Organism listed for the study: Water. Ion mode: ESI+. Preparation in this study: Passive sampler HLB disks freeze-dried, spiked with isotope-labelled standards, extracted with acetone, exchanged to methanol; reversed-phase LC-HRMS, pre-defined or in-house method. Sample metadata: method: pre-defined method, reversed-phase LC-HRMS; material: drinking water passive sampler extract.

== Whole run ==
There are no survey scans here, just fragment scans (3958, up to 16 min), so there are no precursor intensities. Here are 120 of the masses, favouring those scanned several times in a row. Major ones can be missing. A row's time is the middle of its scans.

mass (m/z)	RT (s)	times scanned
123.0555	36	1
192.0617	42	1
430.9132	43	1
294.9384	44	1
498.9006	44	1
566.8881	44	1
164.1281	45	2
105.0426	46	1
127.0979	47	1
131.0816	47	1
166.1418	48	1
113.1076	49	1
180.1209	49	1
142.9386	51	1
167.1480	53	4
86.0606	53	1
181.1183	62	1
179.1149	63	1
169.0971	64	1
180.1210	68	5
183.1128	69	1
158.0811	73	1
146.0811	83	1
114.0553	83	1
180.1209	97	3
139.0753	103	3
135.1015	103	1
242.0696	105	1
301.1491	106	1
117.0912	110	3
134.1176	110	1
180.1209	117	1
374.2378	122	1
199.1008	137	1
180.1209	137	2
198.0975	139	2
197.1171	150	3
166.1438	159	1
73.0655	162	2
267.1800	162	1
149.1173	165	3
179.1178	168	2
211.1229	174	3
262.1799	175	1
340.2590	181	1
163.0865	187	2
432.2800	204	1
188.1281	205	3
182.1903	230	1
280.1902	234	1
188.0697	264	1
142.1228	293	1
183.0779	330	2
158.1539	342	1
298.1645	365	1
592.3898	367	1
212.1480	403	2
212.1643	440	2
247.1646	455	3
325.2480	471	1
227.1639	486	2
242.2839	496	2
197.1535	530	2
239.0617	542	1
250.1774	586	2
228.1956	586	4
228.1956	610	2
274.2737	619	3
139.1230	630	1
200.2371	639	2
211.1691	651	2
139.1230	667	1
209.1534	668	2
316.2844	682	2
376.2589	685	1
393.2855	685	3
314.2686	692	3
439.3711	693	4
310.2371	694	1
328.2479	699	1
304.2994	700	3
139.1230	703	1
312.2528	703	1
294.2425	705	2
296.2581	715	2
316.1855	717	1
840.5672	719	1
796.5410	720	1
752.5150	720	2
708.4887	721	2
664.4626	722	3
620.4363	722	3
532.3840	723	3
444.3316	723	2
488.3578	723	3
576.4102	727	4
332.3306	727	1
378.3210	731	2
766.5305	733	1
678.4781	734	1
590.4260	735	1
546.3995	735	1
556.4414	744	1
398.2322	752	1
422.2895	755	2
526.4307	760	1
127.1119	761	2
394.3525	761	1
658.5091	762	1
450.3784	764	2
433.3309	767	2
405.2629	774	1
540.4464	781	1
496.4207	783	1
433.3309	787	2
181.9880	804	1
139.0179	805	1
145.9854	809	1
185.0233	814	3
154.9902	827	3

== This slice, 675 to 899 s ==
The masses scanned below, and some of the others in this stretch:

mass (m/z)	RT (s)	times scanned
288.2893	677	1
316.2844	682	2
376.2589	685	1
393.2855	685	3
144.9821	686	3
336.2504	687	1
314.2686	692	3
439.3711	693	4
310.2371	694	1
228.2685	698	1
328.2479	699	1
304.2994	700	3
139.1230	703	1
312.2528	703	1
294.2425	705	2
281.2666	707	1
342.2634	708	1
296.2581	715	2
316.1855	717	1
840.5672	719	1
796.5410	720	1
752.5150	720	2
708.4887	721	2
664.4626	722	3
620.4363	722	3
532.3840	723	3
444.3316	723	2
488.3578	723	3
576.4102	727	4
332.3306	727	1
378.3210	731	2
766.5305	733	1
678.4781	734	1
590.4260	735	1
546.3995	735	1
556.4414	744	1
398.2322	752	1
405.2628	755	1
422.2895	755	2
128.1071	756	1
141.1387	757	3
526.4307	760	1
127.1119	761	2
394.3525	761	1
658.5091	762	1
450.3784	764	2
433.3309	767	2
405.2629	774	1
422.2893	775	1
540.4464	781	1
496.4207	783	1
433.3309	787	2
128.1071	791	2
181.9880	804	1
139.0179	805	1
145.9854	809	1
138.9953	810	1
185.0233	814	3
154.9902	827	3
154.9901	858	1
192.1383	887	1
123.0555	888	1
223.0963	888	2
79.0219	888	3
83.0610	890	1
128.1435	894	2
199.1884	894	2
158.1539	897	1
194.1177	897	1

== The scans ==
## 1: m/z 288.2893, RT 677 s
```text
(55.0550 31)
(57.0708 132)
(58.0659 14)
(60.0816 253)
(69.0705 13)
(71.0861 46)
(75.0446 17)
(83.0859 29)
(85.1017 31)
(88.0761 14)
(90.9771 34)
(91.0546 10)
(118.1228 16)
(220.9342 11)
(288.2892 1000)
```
Ion formula C17H38NO2+; adduct and structure open.
Peak assignments:
  288.2892 C17H38NO2+ precursor
  118.1228 C6H16NO+
  88.0761 C4H10NO+
  85.1017 C6H13+
  83.0859 C6H11+
  75.0446 C3H7O2+
  71.0861 C5H11+
  69.0705 C5H9+
  60.0816 C3H10N+
  58.0659 C3H8N+
  57.0708 C4H9+
  55.0550 C4H7+

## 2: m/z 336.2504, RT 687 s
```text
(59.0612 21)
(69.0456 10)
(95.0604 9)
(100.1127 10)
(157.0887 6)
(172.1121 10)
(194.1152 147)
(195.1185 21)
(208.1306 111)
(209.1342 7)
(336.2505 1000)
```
Ion formula C18H35NNaO3+; adduct and structure open. Another ion of the same compound would help confirm this.
Peak assignments:
  336.2505 C18H35NNaO3+ precursor
  208.1306 C10H19NNaO2+
  194.1152 C9H17NNaO2+
  100.1127 C6H14N+

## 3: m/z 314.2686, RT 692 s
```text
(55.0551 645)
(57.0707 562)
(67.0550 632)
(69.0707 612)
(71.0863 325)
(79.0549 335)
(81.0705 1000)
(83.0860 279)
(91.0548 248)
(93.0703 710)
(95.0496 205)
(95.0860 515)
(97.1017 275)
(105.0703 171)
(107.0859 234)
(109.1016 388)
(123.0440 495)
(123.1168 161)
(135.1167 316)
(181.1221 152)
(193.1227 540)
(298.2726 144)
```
Ion formula C18H36NO3+; adduct and structure open.
Peak assignments:
  135.1167 C10H15+
  123.1168 C9H15+
  123.0440 C7H7O2+
  109.1016 C8H13+
  107.0859 C8H11+
  105.0703 C8H9+
  97.1017 C7H13+
  95.0860 C7H11+
  95.0496 C6H7O+
  93.0703 C7H9+
  91.0548 C7H7+
  83.0860 C6H11+
  81.0705 C6H9+
  79.0549 C6H7+
  71.0863 C5H11+
  69.0707 C5H9+
  67.0550 C5H7+
  57.0707 C4H9+
  55.0551 C4H7+

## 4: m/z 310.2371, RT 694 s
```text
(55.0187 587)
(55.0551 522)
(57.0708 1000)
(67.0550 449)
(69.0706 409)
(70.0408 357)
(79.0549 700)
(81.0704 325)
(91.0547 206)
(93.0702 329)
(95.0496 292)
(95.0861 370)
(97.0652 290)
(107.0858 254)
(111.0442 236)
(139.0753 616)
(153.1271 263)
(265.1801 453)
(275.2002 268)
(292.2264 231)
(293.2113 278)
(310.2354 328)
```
Ion formula C18H32NO3+; adduct and structure open.
Peak assignments:
  310.2354 C18H32NO3+ precursor
  293.2113 C18H29O3+ (loss of NH3)
  275.2002 C18H27O2+ (loss of H2O + NH3)
  265.1801 C16H25O3+ (loss of C2H7N)
  153.1271 C10H17O+
  139.0753 C8H11O2+
  111.0442 C6H7O2+
  107.0858 C8H11+
  97.0652 C6H9O+
  95.0861 C7H11+
  95.0496 C6H7O+
  93.0702 C7H9+
  91.0547 C7H7+
  81.0704 C6H9+
  79.0549 C6H7+
  69.0706 C5H9+
  67.0550 C5H7+
  57.0708 C4H9+
  55.0551 C4H7+
  55.0187 C3H3O+

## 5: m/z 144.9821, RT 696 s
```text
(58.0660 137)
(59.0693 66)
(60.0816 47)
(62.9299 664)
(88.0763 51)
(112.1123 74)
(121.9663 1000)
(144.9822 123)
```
No confident formula. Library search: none.

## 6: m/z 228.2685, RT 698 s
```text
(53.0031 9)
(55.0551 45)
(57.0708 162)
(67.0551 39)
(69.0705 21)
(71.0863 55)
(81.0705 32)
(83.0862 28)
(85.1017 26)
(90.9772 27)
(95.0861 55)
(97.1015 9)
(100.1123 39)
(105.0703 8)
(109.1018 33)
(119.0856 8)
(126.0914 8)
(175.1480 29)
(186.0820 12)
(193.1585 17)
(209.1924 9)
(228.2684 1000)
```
Ion formula C15H34N+; adduct and structure open.
Peak assignments:
  228.2684 C15H34N+ precursor
  97.1015 C7H13+
  85.1017 C6H13+
  83.0862 C6H11+
  71.0863 C5H11+
  69.0705 C5H9+
  57.0708 C4H9+
  55.0551 C4H7+

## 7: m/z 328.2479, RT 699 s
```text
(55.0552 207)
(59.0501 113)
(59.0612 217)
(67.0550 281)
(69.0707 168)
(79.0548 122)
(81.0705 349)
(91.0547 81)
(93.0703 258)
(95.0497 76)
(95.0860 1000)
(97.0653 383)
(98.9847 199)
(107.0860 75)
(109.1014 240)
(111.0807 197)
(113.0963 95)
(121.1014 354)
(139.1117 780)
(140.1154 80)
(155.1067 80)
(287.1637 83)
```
Ion C18H34NO4+, likely [M+NH4]+ of C18H30O4; structure open.
Peak assignments:
  155.1067 C9H15O2+
  139.1117 C9H15O+
  121.1014 C9H13+
  113.0963 C7H13O+
  111.0807 C7H11O+
  109.1014 C8H13+
  107.0860 C8H11+
  97.0653 C6H9O+
  95.0860 C7H11+
  95.0497 C6H7O+
  93.0703 C7H9+
  91.0547 C7H7+
  81.0705 C6H9+
  79.0548 C6H7+
  69.0707 C5H9+
  67.0550 C5H7+
  59.0501 C3H7O+
  55.0552 C4H7+

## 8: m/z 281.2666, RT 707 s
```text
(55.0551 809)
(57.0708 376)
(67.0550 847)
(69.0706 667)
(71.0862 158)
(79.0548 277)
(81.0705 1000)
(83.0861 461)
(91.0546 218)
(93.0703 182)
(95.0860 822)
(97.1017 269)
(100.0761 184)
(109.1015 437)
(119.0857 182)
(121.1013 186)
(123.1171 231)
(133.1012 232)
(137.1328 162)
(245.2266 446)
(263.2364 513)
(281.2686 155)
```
Tentatively the lipid FA 18:2 amide (C18H33NO, [M+H]+). The selected precursor is its M+1 isotope peak.

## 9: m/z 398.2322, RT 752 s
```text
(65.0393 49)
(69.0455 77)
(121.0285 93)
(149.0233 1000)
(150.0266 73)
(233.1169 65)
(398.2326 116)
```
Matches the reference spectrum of Diethylamino hydroxybenzoyl hexyl benzoate. Formula C24H31NO4, ion [M+H]+, structure CCCCCCOC(=O)c1ccccc1C(=O)c1ccc(N(CC)CC)cc1O.
Peak assignments:
  398.2326 C24H32NO4+ precursor
  233.1169 C14H17O3+ (*C(=O)c1ccccc1C(=O)OCCCCCC)
  149.0233 C8H5O3+
  121.0285 C7H5O2+
  65.0393 C5H5+

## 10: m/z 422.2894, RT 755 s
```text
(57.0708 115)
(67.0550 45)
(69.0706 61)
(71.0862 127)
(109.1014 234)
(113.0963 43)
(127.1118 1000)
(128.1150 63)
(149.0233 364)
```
Ion C24H40NO5+, likely [M+NH4]+ of C24H36O5; structure open.
Peak assignments:
  149.0233 C8H5O3+
  127.1118 C8H15O+
  113.0963 C7H13O+
  109.1014 C8H13+
  71.0862 C5H11+
  69.0706 C5H9+
  67.0550 C5H7+
  57.0708 C4H9+
Structure candidates for C24H36O5 [M+NH4]+, most likely first:
  CCCCC(CC)COC(=O)c1ccccc1C(=O)OCC(CC)CCC(C)=O (in silico), p=0.11
  other, p=0.89

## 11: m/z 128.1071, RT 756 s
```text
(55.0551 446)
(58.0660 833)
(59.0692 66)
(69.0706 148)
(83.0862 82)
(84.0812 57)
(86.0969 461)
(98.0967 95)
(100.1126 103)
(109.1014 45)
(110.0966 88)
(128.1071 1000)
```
Ion formula C7H14NO+; adduct and structure open.
Peak assignments:
  128.1071 C7H14NO+ precursor
  110.0966 C7H12N+ (loss of H2O)
  100.1126 C6H14N+ (loss of CO)
  98.0967 C6H12N+ (loss of CH2O)
  86.0969 C5H12N+ (loss of C2H2O)
  84.0812 C5H10N+ (loss of C2H4O)
  83.0862 C6H11+ (loss of CH3NO)
  69.0706 C5H9+ (loss of C2H5NO)
  58.0660 C3H8N+ (loss of C4H6O)
  55.0551 C4H7+ (loss of C3H7NO)

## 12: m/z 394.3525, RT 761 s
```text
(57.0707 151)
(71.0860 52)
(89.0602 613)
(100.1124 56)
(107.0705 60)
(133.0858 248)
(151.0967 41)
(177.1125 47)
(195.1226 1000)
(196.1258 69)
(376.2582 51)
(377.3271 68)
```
Ion C21H48NO5+, likely [M+NH4]+ of C21H44O5; structure open.
Peak assignments:
  377.3271 C21H45O5+ (loss of NH3)
  195.1226 C8H19O5+
  151.0967 C6H15O4+
  107.0705 C4H11O3+
  71.0860 C5H11+
  57.0707 C4H9+

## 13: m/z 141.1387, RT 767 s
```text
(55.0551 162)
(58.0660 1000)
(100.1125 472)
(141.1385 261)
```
Ion formula C8H17N2+; adduct and structure open.
Peak assignments:
  141.1385 C8H17N2+ precursor
  100.1125 C6H14N+ (loss of C2H3N)
  58.0660 C3H8N+ (loss of C5H9N)
  55.0551 C4H7+ (loss of C4H10N2)

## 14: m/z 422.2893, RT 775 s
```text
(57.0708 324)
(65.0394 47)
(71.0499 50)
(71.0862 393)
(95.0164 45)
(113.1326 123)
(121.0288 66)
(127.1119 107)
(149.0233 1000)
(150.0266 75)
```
Ion C24H40NO5+, likely [M+NH4]+ of C24H36O5; structure open.
Peak assignments:
  149.0233 C8H5O3+
  127.1119 C8H15O+
  121.0288 C7H5O2+
  113.1326 C8H17+
  71.0862 C5H11+
  71.0499 C4H7O+
  65.0394 C5H5+
  57.0708 C4H9+

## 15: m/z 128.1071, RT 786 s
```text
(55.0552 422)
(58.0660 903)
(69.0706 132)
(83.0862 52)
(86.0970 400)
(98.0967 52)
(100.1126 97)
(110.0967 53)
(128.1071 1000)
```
Ion formula C7H14NO+; adduct and structure open.
Peak assignments:
  128.1071 C7H14NO+ precursor
  110.0967 C7H12N+ (loss of H2O)
  100.1126 C6H14N+ (loss of CO)
  98.0967 C6H12N+ (loss of CH2O)
  86.0970 C5H12N+ (loss of C2H2O)
  83.0862 C6H11+ (loss of CH3NO)
  69.0706 C5H9+ (loss of C2H5NO)
  58.0660 C3H8N+ (loss of C4H6O)
  55.0552 C4H7+ (loss of C3H7NO)

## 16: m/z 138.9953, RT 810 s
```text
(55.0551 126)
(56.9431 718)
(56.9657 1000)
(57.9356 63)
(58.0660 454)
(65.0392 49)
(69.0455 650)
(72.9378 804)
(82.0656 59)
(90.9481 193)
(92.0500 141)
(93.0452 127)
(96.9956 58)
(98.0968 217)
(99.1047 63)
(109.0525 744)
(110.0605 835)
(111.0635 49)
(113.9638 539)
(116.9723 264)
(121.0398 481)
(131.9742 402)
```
No confident formula. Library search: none.

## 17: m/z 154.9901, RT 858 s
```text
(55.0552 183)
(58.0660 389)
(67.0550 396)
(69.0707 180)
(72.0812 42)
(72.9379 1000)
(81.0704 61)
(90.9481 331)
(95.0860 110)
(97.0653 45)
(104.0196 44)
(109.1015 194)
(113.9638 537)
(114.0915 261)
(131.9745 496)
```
Probably not a sample metabolite as such: iron adduct ion, FeC4H7N2O+.

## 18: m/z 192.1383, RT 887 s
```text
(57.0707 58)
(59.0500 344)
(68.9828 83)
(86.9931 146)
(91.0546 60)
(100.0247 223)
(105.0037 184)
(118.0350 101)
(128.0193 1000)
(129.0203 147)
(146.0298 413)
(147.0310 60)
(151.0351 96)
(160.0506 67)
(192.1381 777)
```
Tentative composition C12H18NO+. This spectrum alone may not be enough to confirm it. Much of the strong signal is not assigned to this ion.

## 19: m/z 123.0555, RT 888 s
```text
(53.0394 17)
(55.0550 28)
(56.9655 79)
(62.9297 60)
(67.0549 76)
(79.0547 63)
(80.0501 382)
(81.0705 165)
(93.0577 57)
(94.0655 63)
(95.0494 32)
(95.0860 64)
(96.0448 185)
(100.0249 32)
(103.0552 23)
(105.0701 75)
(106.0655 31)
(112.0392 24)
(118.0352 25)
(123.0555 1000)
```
[M+H]+ of C6H6N2O; probably Nicotinamide, NC(=O)c1cccnc1 or a near isomer. Likely class: Pyridines and derivatives.
Peak assignments:
  123.0555 C6H7N2O+ precursor
  96.0448 C5H6NO+ (loss of HCN)
  80.0501 C5H6N+ (loss of HNCO)
  67.0549 C5H7+ (loss of CN2O)
  55.0550 C4H7+ (loss of C2N2O)
  53.0394 C4H5+ (loss of C2H2N2O)
Structure candidates for C6H6N2O [M+H]+, most likely first:
  Nicotinamide, NC(=O)c1cccnc1, p=0.45
  other, p=0.55

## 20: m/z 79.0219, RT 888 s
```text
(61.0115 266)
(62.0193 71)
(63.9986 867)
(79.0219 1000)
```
Tentative composition C2H7OS+.
Peak assignments:
  79.0219 C2H7OS+ precursor
  61.0115 C2H5S+ (loss of H2O)
Structure candidates for C2H6OS [M+H]+, most likely first:
  Dimethyl sulfoxide, C[S+](C)[O-], p=0.20
  2-Mercaptoethanol, OCCS, p=0.04
  other, p=0.76

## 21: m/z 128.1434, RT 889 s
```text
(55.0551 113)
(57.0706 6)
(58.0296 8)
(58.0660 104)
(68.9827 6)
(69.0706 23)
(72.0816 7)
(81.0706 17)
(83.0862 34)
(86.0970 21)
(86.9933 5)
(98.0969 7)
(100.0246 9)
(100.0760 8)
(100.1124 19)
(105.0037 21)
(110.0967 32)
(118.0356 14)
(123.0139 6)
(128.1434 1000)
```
Ion C8H18N+, likely [M+H]+ of C8H17N; structure open.
Peak assignments:
  128.1434 C8H18N+ precursor
  100.1124 C6H14N+ (loss of C2H4)
  98.0969 C6H12N+ (loss of C2H6)
  86.0970 C5H12N+ (loss of C3H6)
  83.0862 C6H11+ (loss of C2H7N)
  72.0816 C4H10N+ (loss of C4H8)
  69.0706 C5H9+ (loss of C3H9N)
  58.0660 C3H8N+ (loss of C5H10)
  57.0706 C4H9+ (loss of C4H9N)
  55.0551 C4H7+ (loss of C4H11N)
Structure candidates for C8H17N [M+H]+, most likely first:
  N-ethylhex-2-en-1-amine, CCCC=CCNCC, p=0.21
  N-Ethyl-hexahydro-1H-azepine, CCN1CCCCCC1, p=0.05
  N-Ethylcyclohexylamine, CCNC1CCCCC1, p=0.03
  other, p=0.71

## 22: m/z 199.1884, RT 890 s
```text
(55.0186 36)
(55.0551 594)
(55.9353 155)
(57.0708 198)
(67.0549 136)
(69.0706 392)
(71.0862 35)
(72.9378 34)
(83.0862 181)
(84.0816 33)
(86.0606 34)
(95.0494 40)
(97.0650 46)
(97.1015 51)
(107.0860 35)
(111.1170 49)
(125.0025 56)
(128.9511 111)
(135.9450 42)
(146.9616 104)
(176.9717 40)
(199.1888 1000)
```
No confident formula. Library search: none.

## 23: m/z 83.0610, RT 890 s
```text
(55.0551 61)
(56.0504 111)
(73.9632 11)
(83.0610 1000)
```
Ion C4H7N2+, likely [M+H]+ of C4H6N2; structure open.
Peak assignments:
  83.0610 C4H7N2+ precursor
  56.0504 C3H6N+ (loss of HCN)
Structure candidates for C4H6N2 [M+H]+, most likely first:
  Fomepizole, Cc1cn[nH]c1, p=0.07
  2-Methylimidazole, Cc1ncc[nH]1, p=0.03
  other, p=0.90

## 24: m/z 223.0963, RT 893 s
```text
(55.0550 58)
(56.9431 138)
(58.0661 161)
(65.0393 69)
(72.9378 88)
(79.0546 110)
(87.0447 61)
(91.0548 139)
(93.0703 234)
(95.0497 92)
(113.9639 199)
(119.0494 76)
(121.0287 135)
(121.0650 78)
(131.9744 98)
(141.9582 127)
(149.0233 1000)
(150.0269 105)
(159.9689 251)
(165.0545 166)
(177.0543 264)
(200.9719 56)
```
[M+H]+ of C12H14O4; a weak lead is Diethyl phthalate, CCOC(=O)c1ccccc1C(=O)OCC or something close to it.
Peak assignments:
  177.0543 C10H9O3+ (loss of C2H6O)
  165.0545 C9H9O3+ (loss of C3H6O)
  149.0233 C8H5O3+ (loss of C4H10O)
  121.0650 C8H9O+
  121.0287 C7H5O2+
  119.0494 C8H7O+
  95.0497 C6H7O+
  93.0703 C7H9+
  91.0548 C7H7+
  87.0447 C4H7O2+
  79.0546 C6H7+
  65.0393 C5H5+
  55.0550 C4H7+
Structure candidates for C12H14O4 [M+H]+, most likely first:
  Diethyl phthalate, CCOC(=O)c1ccccc1C(=O)OCC, p=0.30
  2,2-diethoxy-1-benzofuran-3-one, CCOC1(OCC)Oc2ccccc2C1=O, p=0.04
  other, p=0.66

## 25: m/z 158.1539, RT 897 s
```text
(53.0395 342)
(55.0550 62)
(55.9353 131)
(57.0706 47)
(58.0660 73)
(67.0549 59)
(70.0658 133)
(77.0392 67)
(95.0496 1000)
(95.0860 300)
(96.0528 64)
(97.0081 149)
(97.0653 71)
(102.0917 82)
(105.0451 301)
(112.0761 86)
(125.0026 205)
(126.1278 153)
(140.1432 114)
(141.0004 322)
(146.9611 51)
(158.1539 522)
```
Tentative composition C9H20NO+. Much of the strong signal is not assigned to this ion.

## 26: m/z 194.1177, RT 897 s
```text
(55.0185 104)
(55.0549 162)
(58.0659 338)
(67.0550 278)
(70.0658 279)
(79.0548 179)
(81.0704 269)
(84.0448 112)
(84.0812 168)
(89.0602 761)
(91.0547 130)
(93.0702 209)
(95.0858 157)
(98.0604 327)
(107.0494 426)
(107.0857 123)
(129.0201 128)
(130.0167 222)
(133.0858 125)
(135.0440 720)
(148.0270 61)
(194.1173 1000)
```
Tentative composition C11H16NO2+.
Peak assignments:
  194.1173 C11H16NO2+ precursor
  135.0440 C8H7O2+ (loss of C3H9N)
  107.0857 C8H11+ (loss of C3H5NO2)
  107.0494 C7H7O+ (loss of C4H9NO)
  98.0604 C5H8NO+ (loss of C6H8O)
  95.0858 C7H11+ (loss of C4H5NO2)
  93.0702 C7H9+
  91.0547 C7H7+
  84.0812 C5H10N+
  84.0448 C4H6NO+
  81.0704 C6H9+
  79.0548 C6H7+
  70.0658 C4H8N+
  67.0550 C5H7+
  58.0659 C3H8N+
  55.0549 C4H7+
  55.0185 C3H3O+

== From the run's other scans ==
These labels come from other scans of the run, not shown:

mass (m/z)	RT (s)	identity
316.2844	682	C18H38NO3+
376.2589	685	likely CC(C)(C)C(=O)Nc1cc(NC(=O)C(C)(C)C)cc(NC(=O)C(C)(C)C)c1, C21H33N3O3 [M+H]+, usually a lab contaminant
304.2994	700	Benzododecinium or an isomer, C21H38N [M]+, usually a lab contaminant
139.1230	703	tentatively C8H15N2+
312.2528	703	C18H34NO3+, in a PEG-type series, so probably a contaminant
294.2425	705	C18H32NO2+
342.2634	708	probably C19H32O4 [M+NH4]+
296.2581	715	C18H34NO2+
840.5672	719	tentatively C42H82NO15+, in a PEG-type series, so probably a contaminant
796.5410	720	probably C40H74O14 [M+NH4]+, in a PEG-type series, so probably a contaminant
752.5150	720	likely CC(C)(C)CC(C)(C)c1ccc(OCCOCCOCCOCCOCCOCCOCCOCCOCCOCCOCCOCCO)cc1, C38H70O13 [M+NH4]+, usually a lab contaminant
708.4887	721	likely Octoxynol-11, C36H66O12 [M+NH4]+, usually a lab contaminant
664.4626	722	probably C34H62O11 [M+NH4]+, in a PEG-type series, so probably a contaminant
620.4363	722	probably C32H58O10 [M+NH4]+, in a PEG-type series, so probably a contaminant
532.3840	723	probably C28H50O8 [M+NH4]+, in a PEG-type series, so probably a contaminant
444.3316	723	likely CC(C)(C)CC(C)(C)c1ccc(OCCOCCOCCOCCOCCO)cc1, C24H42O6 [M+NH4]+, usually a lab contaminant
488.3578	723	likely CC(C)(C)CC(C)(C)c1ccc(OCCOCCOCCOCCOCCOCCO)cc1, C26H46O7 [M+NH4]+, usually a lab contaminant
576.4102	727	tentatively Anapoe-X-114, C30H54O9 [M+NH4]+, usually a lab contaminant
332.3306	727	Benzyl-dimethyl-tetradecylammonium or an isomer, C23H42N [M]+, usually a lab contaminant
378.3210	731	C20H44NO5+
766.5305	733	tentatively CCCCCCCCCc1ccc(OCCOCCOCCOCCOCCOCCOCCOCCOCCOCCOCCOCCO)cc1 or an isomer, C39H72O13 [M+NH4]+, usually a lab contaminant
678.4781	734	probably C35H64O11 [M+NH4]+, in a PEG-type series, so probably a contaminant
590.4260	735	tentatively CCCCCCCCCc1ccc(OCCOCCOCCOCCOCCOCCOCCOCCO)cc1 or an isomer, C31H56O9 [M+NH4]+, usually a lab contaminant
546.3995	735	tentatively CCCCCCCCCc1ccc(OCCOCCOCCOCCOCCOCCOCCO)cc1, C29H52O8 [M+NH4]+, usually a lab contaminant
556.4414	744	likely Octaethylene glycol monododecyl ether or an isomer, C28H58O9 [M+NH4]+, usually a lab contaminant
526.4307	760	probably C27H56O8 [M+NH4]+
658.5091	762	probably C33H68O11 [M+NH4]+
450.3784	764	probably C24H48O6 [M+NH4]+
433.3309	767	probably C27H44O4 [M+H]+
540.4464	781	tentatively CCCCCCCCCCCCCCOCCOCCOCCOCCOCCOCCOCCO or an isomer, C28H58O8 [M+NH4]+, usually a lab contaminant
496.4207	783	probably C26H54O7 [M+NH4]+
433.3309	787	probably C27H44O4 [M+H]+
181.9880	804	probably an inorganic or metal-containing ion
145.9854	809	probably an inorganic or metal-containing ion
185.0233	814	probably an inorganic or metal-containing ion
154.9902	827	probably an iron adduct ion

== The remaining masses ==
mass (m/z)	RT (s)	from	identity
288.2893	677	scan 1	C17H38NO2+
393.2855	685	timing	probably [M+NH4]+ of the molecule that gives 376.2589 (C21H33N3O3), usually a lab contaminant
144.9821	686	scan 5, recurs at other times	unknown (perhaps background, or a peak's tail)
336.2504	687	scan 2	probably C18H35NNaO3+
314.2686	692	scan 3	C18H36NO3+
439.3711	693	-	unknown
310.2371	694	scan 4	C18H32NO3+
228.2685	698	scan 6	C15H34N+
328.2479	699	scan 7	probably C18H30O4 [M+NH4]+
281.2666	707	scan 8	perhaps an isotope peak of C18H34NO+
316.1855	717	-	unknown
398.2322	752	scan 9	putatively Diethylamino hydroxybenzoyl hexyl benzoate, C24H31NO4 [M+H]+
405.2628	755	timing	probably [M+H]+ of the molecule that gives 422.2895 (C24H36O5)
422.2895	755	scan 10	probably C24H36O5 [M+NH4]+
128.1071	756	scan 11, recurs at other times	C7H14NO+ (perhaps background, or a peak's tail)
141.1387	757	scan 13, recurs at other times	C8H17N2+ (perhaps background, or a peak's tail)
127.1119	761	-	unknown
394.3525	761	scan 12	probably C21H44O5 [M+NH4]+
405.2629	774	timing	probably [M+H]+ of the molecule that gives 422.2893 (C24H36O5)
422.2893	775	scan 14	probably C24H36O5 [M+NH4]+
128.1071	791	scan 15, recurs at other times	C7H14NO+ (perhaps background, or a peak's tail)
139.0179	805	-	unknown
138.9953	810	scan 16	unknown
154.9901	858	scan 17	probably an iron adduct ion
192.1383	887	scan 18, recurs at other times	tentatively C12H18NO+ (the spectrum may be mixed) (perhaps background, or a peak's tail)
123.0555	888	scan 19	likely Nicotinamide or an isomer, C6H6N2O [M+H]+
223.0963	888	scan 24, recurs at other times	tentatively Diethyl phthalate or an isomer, C12H14O4 [M+H]+, usually a lab contaminant (perhaps background, or a peak's tail)
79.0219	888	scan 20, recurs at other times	tentatively C2H7OS+ (perhaps background, or a peak's tail)
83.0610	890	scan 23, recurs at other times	probably C4H6N2 [M+H]+ (perhaps background, or a peak's tail)
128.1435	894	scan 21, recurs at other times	probably C8H17N [M+H]+ (perhaps background, or a peak's tail)
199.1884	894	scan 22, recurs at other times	unknown (perhaps background, or a peak's tail)
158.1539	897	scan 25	tentatively C9H20NO+ (the spectrum may be mixed)
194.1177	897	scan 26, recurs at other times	tentatively C11H16NO2+ (perhaps background, or a peak's tail)

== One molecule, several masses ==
- At 685 s, 2 masses probably come from one molecule, likely CC(C)(C)C(=O)Nc1cc(NC(=O)C(C)(C)C)cc(NC(=O)C(C)(C)C)c1 (C21H33N3O3), usually a lab contaminant: 376.2589 [M+H]+ and 393.2855 [M+NH4]+.
- At 755 s, 2 masses probably come from one molecule, C24H36O5: 422.2895 [M+NH4]+ and 405.2628 [M+H]+.
- At 775 s, 2 masses probably come from one molecule, C24H36O5: 422.2893 [M+NH4]+ and 405.2629 [M+H]+.